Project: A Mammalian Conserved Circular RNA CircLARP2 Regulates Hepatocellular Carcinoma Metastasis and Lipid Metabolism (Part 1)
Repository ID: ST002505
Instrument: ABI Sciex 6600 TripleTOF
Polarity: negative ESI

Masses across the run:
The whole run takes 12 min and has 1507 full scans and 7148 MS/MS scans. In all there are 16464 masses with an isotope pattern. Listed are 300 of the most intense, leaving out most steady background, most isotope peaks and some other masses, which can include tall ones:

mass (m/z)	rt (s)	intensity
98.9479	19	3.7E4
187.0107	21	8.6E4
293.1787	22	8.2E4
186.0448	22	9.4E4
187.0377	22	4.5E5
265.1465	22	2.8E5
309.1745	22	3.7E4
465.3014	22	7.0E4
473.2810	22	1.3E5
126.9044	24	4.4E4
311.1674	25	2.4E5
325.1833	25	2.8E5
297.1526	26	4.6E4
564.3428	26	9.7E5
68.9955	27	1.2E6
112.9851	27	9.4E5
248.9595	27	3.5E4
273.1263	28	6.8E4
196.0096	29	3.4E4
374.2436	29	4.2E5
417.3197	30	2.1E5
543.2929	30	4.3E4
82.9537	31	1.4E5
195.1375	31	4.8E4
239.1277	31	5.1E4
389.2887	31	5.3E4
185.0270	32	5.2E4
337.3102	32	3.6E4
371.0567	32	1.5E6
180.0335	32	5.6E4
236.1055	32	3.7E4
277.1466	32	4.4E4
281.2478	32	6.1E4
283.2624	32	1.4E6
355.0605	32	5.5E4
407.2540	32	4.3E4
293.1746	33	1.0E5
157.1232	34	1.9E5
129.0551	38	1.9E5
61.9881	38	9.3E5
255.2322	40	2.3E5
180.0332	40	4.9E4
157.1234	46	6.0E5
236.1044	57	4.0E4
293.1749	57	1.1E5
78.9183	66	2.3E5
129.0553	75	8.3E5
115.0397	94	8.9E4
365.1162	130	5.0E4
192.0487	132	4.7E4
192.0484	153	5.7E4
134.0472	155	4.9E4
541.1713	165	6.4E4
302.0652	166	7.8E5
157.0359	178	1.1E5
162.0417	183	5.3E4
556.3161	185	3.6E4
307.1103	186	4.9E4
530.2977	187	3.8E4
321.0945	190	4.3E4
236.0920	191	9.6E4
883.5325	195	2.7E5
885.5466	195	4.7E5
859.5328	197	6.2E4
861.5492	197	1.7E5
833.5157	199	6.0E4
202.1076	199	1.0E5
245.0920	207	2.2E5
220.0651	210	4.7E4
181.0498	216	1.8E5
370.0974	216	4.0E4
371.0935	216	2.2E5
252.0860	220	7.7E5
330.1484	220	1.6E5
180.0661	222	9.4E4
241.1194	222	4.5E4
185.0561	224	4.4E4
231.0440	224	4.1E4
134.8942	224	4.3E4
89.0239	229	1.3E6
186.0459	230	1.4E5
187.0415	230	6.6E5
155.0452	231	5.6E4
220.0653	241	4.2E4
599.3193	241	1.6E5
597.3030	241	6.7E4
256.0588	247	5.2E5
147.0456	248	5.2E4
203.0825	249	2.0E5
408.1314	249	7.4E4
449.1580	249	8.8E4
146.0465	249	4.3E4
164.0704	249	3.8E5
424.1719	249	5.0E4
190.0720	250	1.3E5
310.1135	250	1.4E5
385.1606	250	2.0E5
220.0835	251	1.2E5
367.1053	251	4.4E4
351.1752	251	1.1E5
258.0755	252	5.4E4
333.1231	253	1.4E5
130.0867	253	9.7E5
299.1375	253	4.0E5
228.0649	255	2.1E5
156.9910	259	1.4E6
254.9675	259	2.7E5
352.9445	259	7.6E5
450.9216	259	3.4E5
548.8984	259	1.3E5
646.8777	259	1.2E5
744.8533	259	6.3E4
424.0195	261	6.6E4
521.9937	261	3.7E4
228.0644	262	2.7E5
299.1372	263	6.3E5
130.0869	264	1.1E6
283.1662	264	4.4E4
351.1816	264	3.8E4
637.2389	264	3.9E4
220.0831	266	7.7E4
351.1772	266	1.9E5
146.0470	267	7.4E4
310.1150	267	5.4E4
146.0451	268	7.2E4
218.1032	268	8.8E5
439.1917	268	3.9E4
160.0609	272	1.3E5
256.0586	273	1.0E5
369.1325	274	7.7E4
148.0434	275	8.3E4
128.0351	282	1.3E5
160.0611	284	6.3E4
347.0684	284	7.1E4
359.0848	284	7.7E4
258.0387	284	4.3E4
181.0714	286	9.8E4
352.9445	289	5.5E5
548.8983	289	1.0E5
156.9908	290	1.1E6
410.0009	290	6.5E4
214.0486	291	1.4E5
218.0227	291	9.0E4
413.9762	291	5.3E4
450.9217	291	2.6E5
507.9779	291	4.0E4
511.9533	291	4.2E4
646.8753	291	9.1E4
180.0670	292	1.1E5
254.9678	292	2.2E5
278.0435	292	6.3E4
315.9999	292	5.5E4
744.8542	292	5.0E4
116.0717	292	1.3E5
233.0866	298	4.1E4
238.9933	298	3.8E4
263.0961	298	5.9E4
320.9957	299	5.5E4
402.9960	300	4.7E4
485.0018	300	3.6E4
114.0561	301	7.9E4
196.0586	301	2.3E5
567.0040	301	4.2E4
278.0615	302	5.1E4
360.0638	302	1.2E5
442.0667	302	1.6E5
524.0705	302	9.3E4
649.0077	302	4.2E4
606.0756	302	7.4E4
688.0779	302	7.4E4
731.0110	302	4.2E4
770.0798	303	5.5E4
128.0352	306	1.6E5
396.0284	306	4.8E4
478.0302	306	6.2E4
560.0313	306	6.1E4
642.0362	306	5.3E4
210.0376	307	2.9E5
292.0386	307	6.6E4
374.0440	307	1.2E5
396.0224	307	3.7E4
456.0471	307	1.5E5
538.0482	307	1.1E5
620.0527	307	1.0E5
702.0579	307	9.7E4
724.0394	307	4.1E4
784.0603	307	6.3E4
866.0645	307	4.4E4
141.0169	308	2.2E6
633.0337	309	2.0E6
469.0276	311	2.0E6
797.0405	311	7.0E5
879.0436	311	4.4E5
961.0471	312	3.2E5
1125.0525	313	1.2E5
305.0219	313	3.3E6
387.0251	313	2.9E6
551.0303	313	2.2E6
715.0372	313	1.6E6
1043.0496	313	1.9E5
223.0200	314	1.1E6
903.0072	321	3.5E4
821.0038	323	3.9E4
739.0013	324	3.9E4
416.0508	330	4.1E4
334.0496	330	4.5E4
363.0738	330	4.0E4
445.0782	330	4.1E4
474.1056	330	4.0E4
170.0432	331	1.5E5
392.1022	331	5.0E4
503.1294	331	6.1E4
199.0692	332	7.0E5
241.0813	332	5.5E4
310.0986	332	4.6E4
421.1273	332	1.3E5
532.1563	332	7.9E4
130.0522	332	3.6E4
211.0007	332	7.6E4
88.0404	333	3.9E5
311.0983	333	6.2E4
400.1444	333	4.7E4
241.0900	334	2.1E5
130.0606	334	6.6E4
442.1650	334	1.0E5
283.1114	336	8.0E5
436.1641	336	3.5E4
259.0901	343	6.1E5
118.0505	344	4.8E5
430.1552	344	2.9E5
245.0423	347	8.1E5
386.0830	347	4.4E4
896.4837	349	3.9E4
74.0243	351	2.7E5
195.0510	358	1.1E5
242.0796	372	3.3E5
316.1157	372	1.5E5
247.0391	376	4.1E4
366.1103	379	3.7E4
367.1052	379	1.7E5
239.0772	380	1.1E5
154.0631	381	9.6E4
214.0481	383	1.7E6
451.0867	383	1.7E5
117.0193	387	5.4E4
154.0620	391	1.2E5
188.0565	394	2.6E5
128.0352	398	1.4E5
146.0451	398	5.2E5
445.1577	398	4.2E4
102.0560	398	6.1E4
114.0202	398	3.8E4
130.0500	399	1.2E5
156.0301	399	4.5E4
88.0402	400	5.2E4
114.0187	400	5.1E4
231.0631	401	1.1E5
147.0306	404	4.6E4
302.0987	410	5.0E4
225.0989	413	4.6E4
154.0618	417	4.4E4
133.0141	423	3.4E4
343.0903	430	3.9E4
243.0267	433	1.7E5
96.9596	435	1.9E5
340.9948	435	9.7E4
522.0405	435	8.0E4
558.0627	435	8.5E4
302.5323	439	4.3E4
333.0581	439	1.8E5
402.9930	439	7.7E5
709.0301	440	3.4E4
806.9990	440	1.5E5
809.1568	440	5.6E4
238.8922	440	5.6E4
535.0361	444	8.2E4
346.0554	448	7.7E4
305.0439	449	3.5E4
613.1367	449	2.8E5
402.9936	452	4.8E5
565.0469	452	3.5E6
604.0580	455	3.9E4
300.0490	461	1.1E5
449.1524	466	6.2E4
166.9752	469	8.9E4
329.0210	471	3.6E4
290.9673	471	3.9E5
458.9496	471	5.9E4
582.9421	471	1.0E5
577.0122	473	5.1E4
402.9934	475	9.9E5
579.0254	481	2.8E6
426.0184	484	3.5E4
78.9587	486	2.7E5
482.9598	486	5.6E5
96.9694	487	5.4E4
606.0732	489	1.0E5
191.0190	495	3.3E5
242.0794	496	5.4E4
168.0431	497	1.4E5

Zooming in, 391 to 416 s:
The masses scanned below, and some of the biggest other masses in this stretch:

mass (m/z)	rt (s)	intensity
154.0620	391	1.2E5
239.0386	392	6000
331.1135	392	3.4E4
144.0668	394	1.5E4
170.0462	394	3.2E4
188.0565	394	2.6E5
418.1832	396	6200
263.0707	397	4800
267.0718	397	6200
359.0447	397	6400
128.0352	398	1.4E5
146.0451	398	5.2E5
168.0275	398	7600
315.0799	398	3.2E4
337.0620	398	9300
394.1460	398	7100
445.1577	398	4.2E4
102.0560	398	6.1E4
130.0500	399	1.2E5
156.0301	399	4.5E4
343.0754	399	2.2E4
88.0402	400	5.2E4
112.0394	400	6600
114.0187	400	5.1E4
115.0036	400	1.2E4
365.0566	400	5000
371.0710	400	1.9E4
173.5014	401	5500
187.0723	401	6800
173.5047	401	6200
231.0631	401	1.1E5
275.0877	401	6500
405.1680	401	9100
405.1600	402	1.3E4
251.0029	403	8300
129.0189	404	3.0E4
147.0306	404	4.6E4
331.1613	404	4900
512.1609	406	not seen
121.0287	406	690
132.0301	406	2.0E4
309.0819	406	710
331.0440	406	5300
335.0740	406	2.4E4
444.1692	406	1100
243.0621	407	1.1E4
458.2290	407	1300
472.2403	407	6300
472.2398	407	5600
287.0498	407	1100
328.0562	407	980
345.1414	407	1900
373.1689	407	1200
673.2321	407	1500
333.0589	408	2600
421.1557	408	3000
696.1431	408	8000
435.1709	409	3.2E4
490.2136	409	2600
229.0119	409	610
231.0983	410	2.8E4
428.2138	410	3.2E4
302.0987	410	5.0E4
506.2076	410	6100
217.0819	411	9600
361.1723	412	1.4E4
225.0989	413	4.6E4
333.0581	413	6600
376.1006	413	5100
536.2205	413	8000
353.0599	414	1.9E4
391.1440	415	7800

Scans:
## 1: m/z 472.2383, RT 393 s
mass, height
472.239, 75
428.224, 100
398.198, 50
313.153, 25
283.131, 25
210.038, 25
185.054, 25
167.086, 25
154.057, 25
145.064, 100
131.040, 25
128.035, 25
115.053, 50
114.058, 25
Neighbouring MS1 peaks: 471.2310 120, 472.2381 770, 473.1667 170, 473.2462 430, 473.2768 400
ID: No confident formula. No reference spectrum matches.

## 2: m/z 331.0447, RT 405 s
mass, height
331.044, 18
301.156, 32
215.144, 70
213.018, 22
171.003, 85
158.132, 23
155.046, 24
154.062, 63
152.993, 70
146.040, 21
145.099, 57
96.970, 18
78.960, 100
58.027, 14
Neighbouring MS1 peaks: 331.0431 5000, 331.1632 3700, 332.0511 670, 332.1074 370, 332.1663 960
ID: [M-H]- of C10H13N4O7P; best candidate, uncertain: 2'-Deoxyinosine-5'-monophosphate, O=c1nc[nH]c2c1ncn2C1CC(O)C(COP(=O)(O)O)O1.

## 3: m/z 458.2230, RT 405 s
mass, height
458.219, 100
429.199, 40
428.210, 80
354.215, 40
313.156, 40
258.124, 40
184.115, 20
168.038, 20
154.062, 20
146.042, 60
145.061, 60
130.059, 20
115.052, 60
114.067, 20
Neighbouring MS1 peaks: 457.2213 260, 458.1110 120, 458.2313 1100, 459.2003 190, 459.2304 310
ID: Neutral losses: CH2O to 428.210. Low-mass fragments fit 145.061 C5H9N2O3-. Tentative formulas, best first: C23H32N5O3S- 0.08. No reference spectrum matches.

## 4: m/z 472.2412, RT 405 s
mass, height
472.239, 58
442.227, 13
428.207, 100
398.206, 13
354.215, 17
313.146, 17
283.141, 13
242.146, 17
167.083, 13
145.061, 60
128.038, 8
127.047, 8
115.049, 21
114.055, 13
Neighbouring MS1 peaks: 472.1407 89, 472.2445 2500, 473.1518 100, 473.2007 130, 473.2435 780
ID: Tentative composition C20H34N5O8-. The call may need more than this one scan. Confidence 0.83.
Annotated peaks: 472.239 = precursor | 442.227 = C19H32N5O7- | 428.207 = C19H30N3O8- | 398.206 = C17H28N5O6- | 242.146 = C6H20N5O5- | 167.083 = C8H11N2O2- | 114.055 = C5H8NO2-

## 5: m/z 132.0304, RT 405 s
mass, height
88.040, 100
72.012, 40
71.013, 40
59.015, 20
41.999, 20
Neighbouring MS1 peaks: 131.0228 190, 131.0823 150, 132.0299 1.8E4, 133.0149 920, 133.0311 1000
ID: Composition C4H6NO4-; not identified further. Confidence 0.90. Likely class: Carboxylic acids and derivatives. This scan alone may not settle the call.
Annotated peaks: 88.040 = C3H6NO2- | 71.013 = C3H3O2- | 59.015 = C2H3O2- | 41.999 = CNO-

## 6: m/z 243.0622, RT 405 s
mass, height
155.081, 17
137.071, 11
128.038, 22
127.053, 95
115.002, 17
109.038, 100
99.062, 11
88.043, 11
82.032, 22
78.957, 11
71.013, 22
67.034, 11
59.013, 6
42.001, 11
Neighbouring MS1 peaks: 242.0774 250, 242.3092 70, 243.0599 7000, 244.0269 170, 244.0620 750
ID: Tentatively PyroGlu-Asp, O=C(O)CC(NC(=O)C1CCC(=O)N1)C(=O)O or a related isomer (C9H12N2O6, [M-H]-). Confidence 0.64.
Annotated peaks: 155.081 = C7H11N2O2- | 137.071 = C7H9N2O- | 127.053 = C5H7N2O2- | 115.002 = C4H3O4- | 71.013 = C3H3O2- | 59.013 = C2H3O2-

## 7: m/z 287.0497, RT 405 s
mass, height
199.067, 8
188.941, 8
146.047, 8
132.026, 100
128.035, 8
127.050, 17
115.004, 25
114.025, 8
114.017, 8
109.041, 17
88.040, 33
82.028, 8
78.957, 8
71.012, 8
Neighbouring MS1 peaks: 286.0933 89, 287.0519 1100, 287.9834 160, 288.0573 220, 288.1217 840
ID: Low-mass fragments fit 115.004 C4H3O4-, 88.040 C3H6NO2-. No confident formula. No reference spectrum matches.

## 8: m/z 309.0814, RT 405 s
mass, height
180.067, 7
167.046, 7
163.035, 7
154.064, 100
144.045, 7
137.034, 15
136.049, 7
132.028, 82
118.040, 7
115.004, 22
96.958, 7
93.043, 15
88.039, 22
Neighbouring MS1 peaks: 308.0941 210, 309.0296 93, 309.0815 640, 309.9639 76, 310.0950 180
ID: Low-mass fragments fit 115.004 C4H3O4-, 88.039 C3H6NO2-. No confident formula. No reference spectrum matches.

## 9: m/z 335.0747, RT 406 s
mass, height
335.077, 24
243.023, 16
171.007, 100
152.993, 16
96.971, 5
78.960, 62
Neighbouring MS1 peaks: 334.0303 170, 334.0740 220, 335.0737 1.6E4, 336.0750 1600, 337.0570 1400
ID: C9H20O11P-; most likely C9H21O11P as [M-H]-. No structure assigned. Confidence 0.90.
Ranked candidates for C9H21O11P [M-H]-: O=P(O)(OCC(O)CO)OCC(O)C(O)C(O)C(O)CO (in silico), p=0.16 | not listed, p=0.84
Annotated peaks: 335.077 = precursor | 171.007 = C3H8O6P- | 96.971 = H2O4P- | 78.960 = O3P-

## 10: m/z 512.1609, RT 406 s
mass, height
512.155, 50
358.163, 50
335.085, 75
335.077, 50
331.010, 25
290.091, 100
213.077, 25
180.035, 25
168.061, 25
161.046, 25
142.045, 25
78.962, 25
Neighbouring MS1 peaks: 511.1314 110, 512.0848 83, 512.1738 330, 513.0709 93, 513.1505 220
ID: Tentative formulas, best first: C23H30NO10S- 0.18. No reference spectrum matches.

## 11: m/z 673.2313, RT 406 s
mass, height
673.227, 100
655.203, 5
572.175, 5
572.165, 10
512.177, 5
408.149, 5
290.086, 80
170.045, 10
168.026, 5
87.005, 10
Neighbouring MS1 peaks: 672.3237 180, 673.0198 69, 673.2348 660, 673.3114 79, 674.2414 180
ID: Tentatively 3'-SLN, CC(=O)NC1C(O)OC(CO)C(OC2OC(CO)C(O)C(OC3(C(=O)O)CC(O)C(NC(C)=O)C(C(O)C(O)CO)O3)C2O)C1O or a related isomer (C25H42N2O19, [M-H]-). Confidence 0.69.
Annotated peaks: 673.227 = precursor | 572.165 = C24H30NO15- | 512.177 = C23H30NO12- | 408.149 = C16H26NO11- | 290.086 = C11H16NO8- | 170.045 = C7H8NO4-

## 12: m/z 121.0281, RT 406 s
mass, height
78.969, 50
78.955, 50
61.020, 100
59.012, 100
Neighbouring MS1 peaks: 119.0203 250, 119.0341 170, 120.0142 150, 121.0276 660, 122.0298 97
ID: Tentative composition C7H5O2-. This scan alone may not settle the call. Much of the strong signal is not assigned to this ion.

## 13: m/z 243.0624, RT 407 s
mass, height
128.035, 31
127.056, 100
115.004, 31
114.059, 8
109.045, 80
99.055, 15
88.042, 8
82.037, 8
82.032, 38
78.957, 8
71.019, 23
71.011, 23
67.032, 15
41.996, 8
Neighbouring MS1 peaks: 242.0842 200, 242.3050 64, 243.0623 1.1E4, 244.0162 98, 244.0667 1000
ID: Tentative composition C9H11N2O6-. This scan alone may not settle the call. Much of the strong signal is not assigned to this ion.

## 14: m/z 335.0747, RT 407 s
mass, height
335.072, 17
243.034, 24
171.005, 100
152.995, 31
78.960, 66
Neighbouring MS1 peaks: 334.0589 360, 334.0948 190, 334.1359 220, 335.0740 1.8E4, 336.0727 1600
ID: C9H20O11P-; most likely C9H21O11P as [M-H]-. No structure assigned. Confidence 0.90.
Ranked candidates for C9H21O11P [M-H]-: O=P(O)(OCC(O)CO)OCC(O)C(O)C(O)C(O)CO (in silico), p=0.16 | not listed, p=0.84
Annotated peaks: 335.072 = precursor | 171.005 = C3H8O6P- | 152.995 = C3H6O5P- | 78.960 = O3P-

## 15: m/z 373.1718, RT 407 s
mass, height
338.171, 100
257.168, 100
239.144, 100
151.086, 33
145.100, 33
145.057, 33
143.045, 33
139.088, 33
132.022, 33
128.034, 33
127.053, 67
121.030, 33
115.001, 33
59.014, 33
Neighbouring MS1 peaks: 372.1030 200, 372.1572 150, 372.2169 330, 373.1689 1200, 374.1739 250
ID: Tentative composition C15H25N4O7-. The call may need more than this one scan. Confidence 0.56.
Annotated peaks: 151.086 = C8H11N2O- | 145.100 = C6H13N2O2- | 143.045 = C5H7N2O3- | 139.088 = C7H11N2O- | 127.053 = C5H7N2O2- | 121.030 = C7H5O2- | 59.014 = C2H3O2-

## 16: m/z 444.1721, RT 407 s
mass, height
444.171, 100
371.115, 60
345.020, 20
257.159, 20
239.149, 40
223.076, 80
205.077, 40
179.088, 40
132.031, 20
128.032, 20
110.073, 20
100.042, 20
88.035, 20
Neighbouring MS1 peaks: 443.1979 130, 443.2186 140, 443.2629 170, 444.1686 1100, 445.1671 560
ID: Low-mass fragments fit 100.042 C4H6NO2-. No confident formula. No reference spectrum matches.

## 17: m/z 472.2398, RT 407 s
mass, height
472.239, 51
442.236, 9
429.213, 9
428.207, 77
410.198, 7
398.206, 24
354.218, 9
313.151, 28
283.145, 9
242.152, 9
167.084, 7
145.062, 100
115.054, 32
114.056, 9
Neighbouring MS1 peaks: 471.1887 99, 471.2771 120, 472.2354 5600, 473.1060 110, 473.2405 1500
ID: Tentative composition C20H34N5O8-. The call may need more than this one scan. Confidence 0.73.
Annotated peaks: 472.239 = precursor | 428.207 = C19H30N3O8- | 398.206 = C17H28N5O6- | 354.218 = C16H28N5O4- | 313.151 = C13H21N4O5- | 283.145 = C17H19N2O2- | 145.062 = C5H9N2O3- | 115.054 = C9H7- | 114.056 = C5H8NO2-

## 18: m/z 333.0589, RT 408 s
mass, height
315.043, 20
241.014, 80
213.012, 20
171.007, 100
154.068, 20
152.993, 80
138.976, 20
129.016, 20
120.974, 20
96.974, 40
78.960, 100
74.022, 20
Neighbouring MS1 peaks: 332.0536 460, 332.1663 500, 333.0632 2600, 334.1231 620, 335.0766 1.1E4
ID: Composition C9H18O11P-; not identified further. This scan alone may not settle the call. Much of the strong signal is not assigned to this ion.

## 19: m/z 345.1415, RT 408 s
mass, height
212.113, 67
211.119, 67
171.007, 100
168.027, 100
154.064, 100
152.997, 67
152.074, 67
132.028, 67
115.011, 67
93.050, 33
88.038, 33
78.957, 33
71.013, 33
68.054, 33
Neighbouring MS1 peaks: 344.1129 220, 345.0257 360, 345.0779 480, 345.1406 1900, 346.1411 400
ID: Composition C13H21N4O7-; not identified further. Another ion of the same compound would help confirm this. Confidence 0.95.
Annotated peaks: 212.113 = C7H18NO6- | 71.013 = C3H3O2-

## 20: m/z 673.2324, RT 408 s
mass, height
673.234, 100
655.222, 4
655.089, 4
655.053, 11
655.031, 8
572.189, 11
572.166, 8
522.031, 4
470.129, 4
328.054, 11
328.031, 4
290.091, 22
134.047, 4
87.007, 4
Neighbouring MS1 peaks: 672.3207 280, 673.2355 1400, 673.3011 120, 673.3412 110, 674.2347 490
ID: Tentative composition C25H41N2O19-. Confidence 0.60.
Ranked candidates for C25H42N2O19 [M-H]-: Adgggg, CC(=O)NC1C(O)CC(OC2C(O)C(CO)OC(OC3C(O)C(CO)OC(O)C3NC(C)=O)C2O)(C(=O)O)OC1C(O)C(O)CO, p=0.28 | 3'-SLN, CC(=O)NC1C(O)OC(CO)C(OC2OC(CO)C(O)C(OC3(C(=O)O)CC(O)C(NC(C)=O)C(C(O)C(O)CO)O3)C2O)C1O, p=0.03 | not listed, p=0.69
Annotated peaks: 673.234 = precursor | 655.222 = C25H39N2O18- | 572.166 = C24H30NO15- | 328.031 = C12H10NO10- | 134.047 = C4H8NO4- | 87.007 = C3H3O3-

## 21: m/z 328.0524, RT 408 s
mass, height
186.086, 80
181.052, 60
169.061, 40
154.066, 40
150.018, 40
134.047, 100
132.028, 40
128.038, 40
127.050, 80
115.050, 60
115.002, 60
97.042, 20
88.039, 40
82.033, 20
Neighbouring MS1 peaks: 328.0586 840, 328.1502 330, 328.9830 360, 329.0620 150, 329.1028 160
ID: Low-mass fragments fit 115.002 C4H3O4-, 97.042 C4H5N2O-, 88.039 C3H6NO2-. No confident formula. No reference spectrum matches.

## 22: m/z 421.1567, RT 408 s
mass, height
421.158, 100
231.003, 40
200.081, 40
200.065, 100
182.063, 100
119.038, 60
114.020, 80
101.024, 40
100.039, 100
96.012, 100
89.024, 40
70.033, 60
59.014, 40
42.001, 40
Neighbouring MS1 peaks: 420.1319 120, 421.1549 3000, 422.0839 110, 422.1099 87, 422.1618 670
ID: Low-mass fragments fit 114.020 C4H4NO3-, 89.024 C3H5O3-, 59.014 C2H3O2-. Commonly read as 89.024 (lactate), though other structures fit. No confident formula. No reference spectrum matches.

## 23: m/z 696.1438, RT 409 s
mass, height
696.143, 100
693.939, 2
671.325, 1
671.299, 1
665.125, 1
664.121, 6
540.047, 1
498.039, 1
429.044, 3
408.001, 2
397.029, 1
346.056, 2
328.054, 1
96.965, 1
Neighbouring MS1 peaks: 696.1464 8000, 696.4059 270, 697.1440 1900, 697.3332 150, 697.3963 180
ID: Neutral losses: CH4O to 664.121. Tentative formulas, best first: C29H30NO19- 0.34. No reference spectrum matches.

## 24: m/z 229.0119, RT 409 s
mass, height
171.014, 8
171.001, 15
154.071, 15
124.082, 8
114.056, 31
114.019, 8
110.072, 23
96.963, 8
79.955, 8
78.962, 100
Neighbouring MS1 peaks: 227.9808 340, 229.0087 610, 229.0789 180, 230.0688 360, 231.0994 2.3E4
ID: C5H10O8P-; most likely C5H11O8P as [M-H]-. No structure assigned. Much of the strong signal is not assigned to this ion.

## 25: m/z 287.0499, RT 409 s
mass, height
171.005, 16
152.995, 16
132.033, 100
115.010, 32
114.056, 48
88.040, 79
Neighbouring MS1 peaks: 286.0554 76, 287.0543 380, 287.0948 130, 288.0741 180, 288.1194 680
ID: Low-mass fragments fit 114.056 C5H8NO2-, 88.040 C3H6NO2-. No confident formula. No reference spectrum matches.

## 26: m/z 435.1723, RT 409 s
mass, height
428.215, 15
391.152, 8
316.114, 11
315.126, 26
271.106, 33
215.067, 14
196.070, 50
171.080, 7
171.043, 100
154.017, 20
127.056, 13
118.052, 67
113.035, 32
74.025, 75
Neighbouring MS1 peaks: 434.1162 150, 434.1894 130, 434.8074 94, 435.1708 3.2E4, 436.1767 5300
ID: C16H27N4O10-; most likely C16H28N4O10 as [M-H]-. No structure assigned. Confidence 0.99.
Ranked candidates for C16H28N4O10 [M-H]-: CC(=O)NC1C(NC(=O)CC(N)C(=O)NC(C(=O)O)C(C)O)OC(CO)C(O)C1O (in silico), p=0.11 | not listed, p=0.89
Annotated peaks: 316.114 = C12H18N3O7- | 215.067 = C8H11N2O5- | 127.056 = C10H7- | 118.052 = C4H8NO3- | 113.035 = C4H5N2O2- | 74.025 = C2H4NO2-

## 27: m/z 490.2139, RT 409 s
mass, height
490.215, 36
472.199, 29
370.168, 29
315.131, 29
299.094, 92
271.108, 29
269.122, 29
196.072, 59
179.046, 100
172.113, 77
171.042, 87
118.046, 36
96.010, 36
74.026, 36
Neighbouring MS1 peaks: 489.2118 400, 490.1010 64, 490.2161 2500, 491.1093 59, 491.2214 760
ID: Neutral losses: H2O to 472.199. Low-mass fragments fit 96.010 C4H2NO2-, 74.026 C2H4NO2-. Commonly read as 74.026 (glycinate), though other structures fit. No confident formula. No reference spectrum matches.

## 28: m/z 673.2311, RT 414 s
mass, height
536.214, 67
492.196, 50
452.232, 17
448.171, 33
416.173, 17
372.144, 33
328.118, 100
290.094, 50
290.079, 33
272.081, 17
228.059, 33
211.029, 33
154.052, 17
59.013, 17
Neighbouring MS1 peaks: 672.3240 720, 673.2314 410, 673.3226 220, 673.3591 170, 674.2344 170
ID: Tentative composition C25H41N2O19-. Confidence 0.60. The spectrum may be mixed.
Annotated peaks: 536.214 = C19H38NO16- | 492.196 = C17H34NO15- | 452.232 = C23H34NO8- | 328.118 = C18H18NO5- | 154.052 = C7H8NO3- | 59.013 = C2H3O2-

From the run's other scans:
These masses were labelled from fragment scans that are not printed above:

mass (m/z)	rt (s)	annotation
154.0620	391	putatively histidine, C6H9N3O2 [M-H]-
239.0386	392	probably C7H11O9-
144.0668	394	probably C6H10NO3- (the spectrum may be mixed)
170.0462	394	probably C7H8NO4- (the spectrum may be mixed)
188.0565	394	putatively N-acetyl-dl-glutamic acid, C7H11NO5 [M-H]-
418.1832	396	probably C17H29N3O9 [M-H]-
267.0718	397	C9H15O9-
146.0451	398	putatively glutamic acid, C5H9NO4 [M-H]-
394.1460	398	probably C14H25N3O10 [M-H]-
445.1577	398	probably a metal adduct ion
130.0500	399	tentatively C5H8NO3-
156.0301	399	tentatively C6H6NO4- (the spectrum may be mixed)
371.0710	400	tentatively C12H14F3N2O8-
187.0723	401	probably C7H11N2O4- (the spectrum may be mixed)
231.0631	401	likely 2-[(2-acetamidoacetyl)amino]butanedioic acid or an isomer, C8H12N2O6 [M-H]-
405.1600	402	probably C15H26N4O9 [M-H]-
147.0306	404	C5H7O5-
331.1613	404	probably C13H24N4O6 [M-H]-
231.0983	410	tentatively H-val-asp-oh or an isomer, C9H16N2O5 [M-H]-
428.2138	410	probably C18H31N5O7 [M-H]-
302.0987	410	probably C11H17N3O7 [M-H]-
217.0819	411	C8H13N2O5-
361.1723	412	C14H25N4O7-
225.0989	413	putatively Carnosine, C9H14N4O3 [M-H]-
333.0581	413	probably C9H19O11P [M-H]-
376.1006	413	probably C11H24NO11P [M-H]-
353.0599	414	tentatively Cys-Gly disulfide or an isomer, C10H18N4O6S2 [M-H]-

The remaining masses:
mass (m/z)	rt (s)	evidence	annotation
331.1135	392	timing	probably [2M+Na-2H]- of the molecule that gives 154.0620 (putatively histidine)
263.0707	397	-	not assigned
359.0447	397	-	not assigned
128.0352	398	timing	probably [M-H-H2O]- of the molecule that gives 146.0451 (putatively glutamic acid)
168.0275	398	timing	probably [M+Na-2H]- of the molecule that gives 146.0451 (putatively glutamic acid)
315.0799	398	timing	probably [2M+Na-2H]- of the molecule that gives 146.0451 (putatively glutamic acid)
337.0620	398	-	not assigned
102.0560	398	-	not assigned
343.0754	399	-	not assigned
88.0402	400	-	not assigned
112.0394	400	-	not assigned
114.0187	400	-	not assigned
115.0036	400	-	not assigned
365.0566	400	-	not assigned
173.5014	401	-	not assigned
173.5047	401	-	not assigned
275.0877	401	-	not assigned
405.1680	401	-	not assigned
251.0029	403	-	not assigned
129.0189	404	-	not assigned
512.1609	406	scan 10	not assigned
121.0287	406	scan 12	tentatively C7H5O2- (the spectrum may be mixed)
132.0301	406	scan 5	probably C4H6NO4-
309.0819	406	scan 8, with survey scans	probably an isotope peak of 306.0772
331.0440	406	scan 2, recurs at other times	tentatively 2'-Deoxyinosine-5'-monophosphate, C10H13N4O7P [M-H]- (perhaps background, or a peak's tail)
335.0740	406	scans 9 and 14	probably C9H21O11P [M-H]-
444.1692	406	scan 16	not assigned
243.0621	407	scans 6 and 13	tentatively PyroGlu-Asp or an isomer, C9H12N2O6 [M-H]-
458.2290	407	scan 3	not assigned
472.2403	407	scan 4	tentatively C20H34N5O8-
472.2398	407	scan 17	tentatively C20H34N5O8-
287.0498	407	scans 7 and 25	not assigned
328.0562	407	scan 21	not assigned
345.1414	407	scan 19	probably C13H21N4O7-
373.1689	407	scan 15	tentatively C15H25N4O7-
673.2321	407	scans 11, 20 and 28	tentatively 3'-SLN or an isomer, C25H42N2O19 [M-H]-
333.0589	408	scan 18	probably C9H18O11P- (the spectrum may be mixed)
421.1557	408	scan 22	not assigned
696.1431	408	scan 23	not assigned
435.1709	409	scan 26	probably C16H28N4O10 [M-H]-
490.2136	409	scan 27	not assigned
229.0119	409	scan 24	probably C5H11O8P [M-H]- (the spectrum may be mixed)
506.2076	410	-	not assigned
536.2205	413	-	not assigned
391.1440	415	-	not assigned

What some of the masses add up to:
- At 391 s, 2 masses probably come from one molecule, putatively histidine (C6H9N3O2): 154.0620 [M-H]- and 331.1135 [2M+Na-2H]-.
- At 398 s, 4 masses probably come from one molecule, putatively glutamic acid (C5H9NO4): 146.0451 [M-H]-, 168.0275 [M+Na-2H]-, 128.0352 [M-H-H2O]- and 315.0799 [2M+Na-2H]-.